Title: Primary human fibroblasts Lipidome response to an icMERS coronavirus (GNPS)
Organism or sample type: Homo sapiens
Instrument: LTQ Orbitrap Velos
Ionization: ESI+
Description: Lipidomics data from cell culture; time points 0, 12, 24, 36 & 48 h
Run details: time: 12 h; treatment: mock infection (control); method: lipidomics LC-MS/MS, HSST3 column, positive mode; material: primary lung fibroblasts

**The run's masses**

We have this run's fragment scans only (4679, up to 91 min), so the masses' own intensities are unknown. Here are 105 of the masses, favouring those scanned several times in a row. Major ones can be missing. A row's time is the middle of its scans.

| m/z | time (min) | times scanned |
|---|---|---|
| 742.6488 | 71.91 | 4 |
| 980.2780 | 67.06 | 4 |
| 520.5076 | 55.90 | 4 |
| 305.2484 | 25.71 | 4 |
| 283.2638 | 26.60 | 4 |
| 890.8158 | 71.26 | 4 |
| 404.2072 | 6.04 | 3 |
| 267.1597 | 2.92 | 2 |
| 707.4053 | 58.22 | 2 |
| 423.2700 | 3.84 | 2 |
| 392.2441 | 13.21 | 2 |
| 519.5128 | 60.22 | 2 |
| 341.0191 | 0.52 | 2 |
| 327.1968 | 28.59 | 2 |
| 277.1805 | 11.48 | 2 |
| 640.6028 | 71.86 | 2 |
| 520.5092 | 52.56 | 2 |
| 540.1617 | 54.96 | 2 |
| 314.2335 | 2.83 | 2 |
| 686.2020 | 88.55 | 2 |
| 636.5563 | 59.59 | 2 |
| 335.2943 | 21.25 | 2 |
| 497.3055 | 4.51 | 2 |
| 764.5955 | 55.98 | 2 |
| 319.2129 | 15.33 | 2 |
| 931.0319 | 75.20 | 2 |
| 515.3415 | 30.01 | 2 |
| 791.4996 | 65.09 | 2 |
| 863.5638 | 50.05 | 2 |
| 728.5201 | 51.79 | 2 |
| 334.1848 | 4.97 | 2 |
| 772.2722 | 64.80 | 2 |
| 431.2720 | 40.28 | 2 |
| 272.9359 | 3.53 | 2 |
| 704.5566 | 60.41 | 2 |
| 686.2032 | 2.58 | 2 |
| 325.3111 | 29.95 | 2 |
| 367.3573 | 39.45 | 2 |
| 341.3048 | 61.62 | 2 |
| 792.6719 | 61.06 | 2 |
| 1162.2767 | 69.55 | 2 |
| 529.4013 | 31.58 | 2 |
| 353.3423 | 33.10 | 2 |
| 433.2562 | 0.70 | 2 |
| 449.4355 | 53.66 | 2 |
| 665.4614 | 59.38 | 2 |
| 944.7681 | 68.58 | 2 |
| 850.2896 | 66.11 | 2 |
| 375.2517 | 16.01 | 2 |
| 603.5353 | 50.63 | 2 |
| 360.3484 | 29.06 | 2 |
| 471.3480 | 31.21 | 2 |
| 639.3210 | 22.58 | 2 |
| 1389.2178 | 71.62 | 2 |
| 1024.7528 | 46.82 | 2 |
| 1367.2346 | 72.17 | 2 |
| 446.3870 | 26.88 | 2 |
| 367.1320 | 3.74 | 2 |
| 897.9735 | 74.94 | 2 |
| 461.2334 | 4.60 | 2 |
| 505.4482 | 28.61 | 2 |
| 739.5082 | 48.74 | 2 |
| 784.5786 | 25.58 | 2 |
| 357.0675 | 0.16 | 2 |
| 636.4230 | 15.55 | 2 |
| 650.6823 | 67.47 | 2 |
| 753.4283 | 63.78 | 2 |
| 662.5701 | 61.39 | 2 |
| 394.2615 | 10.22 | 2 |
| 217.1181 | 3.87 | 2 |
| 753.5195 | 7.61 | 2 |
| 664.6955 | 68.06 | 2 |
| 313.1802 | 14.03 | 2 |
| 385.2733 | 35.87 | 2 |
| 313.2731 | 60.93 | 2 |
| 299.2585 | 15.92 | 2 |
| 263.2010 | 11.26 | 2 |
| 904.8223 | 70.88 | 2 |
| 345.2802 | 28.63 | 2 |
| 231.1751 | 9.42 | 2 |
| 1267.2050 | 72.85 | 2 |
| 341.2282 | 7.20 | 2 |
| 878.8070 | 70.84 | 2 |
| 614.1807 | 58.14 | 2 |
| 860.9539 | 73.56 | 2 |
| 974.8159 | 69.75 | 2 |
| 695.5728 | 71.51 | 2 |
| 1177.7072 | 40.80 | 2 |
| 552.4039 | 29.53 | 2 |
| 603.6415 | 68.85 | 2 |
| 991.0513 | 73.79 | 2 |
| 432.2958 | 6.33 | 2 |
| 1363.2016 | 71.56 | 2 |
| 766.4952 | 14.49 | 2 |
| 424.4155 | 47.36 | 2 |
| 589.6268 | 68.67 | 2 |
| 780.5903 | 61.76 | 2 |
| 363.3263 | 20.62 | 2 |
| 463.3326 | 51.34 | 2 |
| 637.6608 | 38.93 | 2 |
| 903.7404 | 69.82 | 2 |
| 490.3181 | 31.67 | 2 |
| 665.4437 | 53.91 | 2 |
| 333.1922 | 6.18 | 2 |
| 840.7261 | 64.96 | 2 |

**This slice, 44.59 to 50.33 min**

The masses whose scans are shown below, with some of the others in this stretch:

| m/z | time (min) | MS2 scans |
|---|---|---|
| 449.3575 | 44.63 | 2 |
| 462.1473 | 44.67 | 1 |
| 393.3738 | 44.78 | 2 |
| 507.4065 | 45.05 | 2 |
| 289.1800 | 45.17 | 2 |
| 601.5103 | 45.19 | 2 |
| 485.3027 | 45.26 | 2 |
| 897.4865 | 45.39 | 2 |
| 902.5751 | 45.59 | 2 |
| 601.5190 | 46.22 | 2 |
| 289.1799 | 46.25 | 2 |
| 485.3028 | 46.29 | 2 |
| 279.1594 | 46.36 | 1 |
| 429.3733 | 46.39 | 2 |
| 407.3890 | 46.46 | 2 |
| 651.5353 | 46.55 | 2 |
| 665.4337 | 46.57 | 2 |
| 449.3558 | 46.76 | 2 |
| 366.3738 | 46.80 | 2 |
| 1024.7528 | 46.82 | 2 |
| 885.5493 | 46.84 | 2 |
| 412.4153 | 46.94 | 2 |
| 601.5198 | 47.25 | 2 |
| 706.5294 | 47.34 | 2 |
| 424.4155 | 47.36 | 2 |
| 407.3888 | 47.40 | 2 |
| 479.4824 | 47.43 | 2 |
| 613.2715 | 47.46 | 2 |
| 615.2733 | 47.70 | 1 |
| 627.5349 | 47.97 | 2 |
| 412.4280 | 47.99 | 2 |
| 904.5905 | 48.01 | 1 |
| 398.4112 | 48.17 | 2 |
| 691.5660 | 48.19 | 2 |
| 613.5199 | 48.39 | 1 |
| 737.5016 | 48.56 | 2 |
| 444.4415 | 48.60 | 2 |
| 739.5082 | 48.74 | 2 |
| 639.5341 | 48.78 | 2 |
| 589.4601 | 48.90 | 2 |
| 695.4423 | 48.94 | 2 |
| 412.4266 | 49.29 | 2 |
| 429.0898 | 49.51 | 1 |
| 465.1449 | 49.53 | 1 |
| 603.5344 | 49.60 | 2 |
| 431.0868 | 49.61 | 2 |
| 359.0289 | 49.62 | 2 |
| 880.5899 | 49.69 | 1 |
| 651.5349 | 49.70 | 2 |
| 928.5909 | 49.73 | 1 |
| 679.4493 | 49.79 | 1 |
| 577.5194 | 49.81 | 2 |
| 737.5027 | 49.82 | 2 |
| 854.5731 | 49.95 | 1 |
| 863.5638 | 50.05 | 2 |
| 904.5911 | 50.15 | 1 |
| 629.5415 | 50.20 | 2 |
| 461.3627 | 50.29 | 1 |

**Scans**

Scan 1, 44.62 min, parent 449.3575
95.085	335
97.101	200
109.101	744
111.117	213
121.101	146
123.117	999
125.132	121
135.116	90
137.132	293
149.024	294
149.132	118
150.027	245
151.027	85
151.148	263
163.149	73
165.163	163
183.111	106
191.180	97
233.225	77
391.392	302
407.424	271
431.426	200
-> Low-mass fragments fit 151.148 C11H19+, 137.132 C10H17+, 123.117 C9H15+, 109.101 C8H13+, 95.085 C7H11+. No formula scored well. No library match.

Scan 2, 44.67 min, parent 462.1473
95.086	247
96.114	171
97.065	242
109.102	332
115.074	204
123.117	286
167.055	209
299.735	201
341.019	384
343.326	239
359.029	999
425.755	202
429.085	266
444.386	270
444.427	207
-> Low-mass fragments fit 123.117 C9H15+, 109.102 C8H13+, 97.065 C6H9O+, 95.086 C7H11+. No formula scored well. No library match.

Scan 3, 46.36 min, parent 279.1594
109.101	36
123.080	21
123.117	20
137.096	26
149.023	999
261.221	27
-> [M+H]+ of C16H22O4; a weak lead is Dibutyl phthalate, CCCCOC(=O)c1ccccc1C(=O)OCCCC or something close to it. Likely class: Benzene and substituted derivatives.

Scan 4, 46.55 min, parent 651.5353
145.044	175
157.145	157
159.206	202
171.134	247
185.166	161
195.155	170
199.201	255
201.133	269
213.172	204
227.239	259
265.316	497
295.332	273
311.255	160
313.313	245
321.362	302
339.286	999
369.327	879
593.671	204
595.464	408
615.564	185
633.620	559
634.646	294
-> Ion formula probably C43H71O4+. This scan alone may not settle the call.

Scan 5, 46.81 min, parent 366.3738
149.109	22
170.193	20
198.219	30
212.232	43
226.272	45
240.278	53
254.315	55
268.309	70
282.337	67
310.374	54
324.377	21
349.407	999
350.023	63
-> Composition C24H48NO+; not identified further. This scan alone may not settle the call. Much of the strong signal is not assigned to this ion.

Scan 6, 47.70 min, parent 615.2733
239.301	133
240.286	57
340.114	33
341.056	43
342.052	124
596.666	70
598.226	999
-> No formula scored well. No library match.

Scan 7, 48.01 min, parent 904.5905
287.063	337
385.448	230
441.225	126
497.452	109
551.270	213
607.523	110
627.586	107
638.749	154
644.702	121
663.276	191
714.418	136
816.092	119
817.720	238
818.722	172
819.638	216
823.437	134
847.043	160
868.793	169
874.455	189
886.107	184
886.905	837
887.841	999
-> Ion formula probably C47H87NO13P+. Much of the strong signal is not assigned to this ion.

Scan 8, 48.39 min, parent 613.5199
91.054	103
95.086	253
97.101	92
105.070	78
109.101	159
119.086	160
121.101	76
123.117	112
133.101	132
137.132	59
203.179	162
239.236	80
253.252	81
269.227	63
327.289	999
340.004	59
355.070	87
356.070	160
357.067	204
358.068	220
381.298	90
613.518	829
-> Ion formula probably C40H69O4+.

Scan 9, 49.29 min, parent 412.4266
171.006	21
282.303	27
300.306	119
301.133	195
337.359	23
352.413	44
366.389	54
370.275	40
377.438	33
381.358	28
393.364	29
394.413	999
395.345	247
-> Formula candidates: C25H54N3O+, score 0.12. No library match.

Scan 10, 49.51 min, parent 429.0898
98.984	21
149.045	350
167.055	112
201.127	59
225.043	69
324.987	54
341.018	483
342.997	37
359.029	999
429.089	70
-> Reads as siloxane background ion.

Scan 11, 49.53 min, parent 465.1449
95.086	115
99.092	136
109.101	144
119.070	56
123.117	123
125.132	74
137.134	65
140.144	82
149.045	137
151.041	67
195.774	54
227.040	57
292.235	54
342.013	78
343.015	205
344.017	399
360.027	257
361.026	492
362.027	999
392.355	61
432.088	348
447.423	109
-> Low-mass fragments fit 140.144 C9H18N+, 123.117 C9H15+, 109.101 C8H13+, 99.092 C5H11N2+, 95.086 C7H11+. No formula scored well. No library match.

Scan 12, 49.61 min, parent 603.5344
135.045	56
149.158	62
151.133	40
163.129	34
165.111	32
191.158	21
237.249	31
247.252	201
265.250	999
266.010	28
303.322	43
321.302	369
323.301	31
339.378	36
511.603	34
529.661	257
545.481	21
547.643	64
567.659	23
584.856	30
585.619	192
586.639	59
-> Ion formula probably C39H71O4+.

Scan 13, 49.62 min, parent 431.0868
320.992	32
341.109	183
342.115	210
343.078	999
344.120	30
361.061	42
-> Formula candidates: C15H19N4O9S+, score 0.36. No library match.

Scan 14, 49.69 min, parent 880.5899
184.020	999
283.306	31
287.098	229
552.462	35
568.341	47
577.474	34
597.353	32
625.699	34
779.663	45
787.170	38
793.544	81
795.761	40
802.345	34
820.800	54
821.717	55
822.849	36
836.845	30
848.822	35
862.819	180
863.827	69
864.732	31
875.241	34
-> Ion formula probably C45H87NO13P+. This ion alone may not settle the call.

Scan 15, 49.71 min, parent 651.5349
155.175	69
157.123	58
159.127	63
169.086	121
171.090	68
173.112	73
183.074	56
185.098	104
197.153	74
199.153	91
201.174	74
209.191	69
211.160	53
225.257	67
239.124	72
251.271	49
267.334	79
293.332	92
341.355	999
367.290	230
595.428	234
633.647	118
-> Composition C43H71O4+; not identified further. This scan alone may not settle the call. Much of the strong signal is not assigned to this ion.

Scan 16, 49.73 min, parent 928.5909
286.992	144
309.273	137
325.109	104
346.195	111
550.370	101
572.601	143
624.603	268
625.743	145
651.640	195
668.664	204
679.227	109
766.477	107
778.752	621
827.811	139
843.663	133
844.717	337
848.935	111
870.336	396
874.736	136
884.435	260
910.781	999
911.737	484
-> Ion formula probably C49H87NO13P+. Much of the strong signal is not assigned to this ion.

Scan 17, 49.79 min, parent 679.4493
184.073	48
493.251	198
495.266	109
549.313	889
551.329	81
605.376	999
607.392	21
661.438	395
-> Mass differences fit H2O to 661.438. Formula candidates: C42H64O5P+, score 0.29. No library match.

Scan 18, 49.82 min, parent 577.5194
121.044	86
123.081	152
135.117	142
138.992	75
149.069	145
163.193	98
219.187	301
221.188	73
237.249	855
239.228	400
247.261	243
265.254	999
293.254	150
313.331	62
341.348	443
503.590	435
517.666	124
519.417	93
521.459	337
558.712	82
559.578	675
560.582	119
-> Mass differences fit C4H8 to 521.459. Fragments: 521.459 C33H61O4+, 265.254 C18H33O+, 135.117 C10H15+, 123.081 C8H11O+. Composition C37H69O4+; not identified further.

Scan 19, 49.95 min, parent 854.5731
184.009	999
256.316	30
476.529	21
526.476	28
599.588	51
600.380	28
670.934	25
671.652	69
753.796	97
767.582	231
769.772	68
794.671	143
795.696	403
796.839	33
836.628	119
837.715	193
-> Ion formula probably C50H81NO8P+. This scan alone may not settle the call.

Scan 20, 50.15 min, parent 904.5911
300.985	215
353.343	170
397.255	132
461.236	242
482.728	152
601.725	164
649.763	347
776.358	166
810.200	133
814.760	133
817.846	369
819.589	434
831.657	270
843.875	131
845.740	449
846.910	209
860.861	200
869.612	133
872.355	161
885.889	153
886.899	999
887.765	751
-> Ion formula probably C47H87NO13P+. Much of the strong signal is not assigned to this ion.

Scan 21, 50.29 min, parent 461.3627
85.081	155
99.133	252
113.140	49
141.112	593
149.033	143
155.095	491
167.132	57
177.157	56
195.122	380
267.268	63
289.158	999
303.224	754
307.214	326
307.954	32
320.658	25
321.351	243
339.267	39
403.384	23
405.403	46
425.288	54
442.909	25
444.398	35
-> Ion formula probably C29H49O4+. This scan alone may not settle the call. Much of the strong signal is not assigned to this ion.

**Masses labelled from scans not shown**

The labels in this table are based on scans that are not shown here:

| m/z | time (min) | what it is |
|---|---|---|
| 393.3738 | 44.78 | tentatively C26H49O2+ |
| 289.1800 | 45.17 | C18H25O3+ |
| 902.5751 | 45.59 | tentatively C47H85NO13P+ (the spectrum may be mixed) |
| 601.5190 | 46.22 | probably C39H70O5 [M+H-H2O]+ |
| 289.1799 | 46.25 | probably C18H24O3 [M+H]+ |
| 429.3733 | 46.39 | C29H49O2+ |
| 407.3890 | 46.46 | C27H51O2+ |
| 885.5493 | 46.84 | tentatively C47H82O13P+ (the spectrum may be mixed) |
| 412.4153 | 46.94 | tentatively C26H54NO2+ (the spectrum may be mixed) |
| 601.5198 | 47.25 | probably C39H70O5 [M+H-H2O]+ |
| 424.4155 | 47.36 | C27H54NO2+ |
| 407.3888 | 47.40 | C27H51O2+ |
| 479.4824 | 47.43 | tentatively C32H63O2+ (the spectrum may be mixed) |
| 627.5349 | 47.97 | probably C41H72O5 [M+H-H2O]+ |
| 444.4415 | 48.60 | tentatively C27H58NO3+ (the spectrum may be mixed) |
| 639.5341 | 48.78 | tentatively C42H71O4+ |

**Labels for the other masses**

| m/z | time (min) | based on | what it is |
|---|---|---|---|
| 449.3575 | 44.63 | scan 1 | unknown |
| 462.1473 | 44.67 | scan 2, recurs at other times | unknown (perhaps background, or a peak's tail) |
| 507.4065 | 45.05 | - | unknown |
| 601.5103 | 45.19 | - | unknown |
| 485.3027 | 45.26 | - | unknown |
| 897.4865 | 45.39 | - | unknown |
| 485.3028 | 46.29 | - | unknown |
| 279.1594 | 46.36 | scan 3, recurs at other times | tentatively Dibutyl phthalate or an isomer, C16H22O4 [M+H]+, usually a lab contaminant (perhaps background, or a peak's tail) |
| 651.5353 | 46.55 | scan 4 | tentatively C43H71O4+ |
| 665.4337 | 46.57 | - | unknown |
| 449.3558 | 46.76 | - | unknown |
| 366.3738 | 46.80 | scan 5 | probably C24H48NO+ (the spectrum may be mixed) |
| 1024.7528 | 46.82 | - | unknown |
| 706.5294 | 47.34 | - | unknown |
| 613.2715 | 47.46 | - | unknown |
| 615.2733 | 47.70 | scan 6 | unknown |
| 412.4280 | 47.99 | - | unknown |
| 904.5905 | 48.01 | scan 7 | tentatively C47H87NO13P+ (the spectrum may be mixed) |
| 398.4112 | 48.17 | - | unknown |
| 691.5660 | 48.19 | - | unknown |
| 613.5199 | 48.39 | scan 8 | tentatively C40H69O4+ |
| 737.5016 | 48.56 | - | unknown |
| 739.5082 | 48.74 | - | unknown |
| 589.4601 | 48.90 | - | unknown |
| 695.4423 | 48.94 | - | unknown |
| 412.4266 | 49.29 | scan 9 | unknown |
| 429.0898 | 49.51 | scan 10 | probably a siloxane background ion |
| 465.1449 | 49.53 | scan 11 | unknown |
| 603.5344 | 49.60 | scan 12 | tentatively C39H71O4+ |
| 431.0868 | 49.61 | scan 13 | unknown |
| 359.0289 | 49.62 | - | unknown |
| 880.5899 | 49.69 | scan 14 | tentatively C45H87NO13P+ |
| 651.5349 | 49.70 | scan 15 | probably C43H71O4+ (the spectrum may be mixed) |
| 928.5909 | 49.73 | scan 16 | tentatively C49H87NO13P+ (the spectrum may be mixed) |
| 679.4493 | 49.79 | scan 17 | unknown |
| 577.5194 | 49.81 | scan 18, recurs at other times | probably C37H69O4+ (perhaps background, or a peak's tail) |
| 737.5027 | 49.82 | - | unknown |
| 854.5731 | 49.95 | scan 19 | tentatively C50H81NO8P+ |
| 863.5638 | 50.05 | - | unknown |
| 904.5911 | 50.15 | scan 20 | tentatively C47H87NO13P+ (the spectrum may be mixed) |
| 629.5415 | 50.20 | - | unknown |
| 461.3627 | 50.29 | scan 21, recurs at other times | tentatively C29H49O4+ (the spectrum may be mixed) (perhaps background, or a peak's tail) |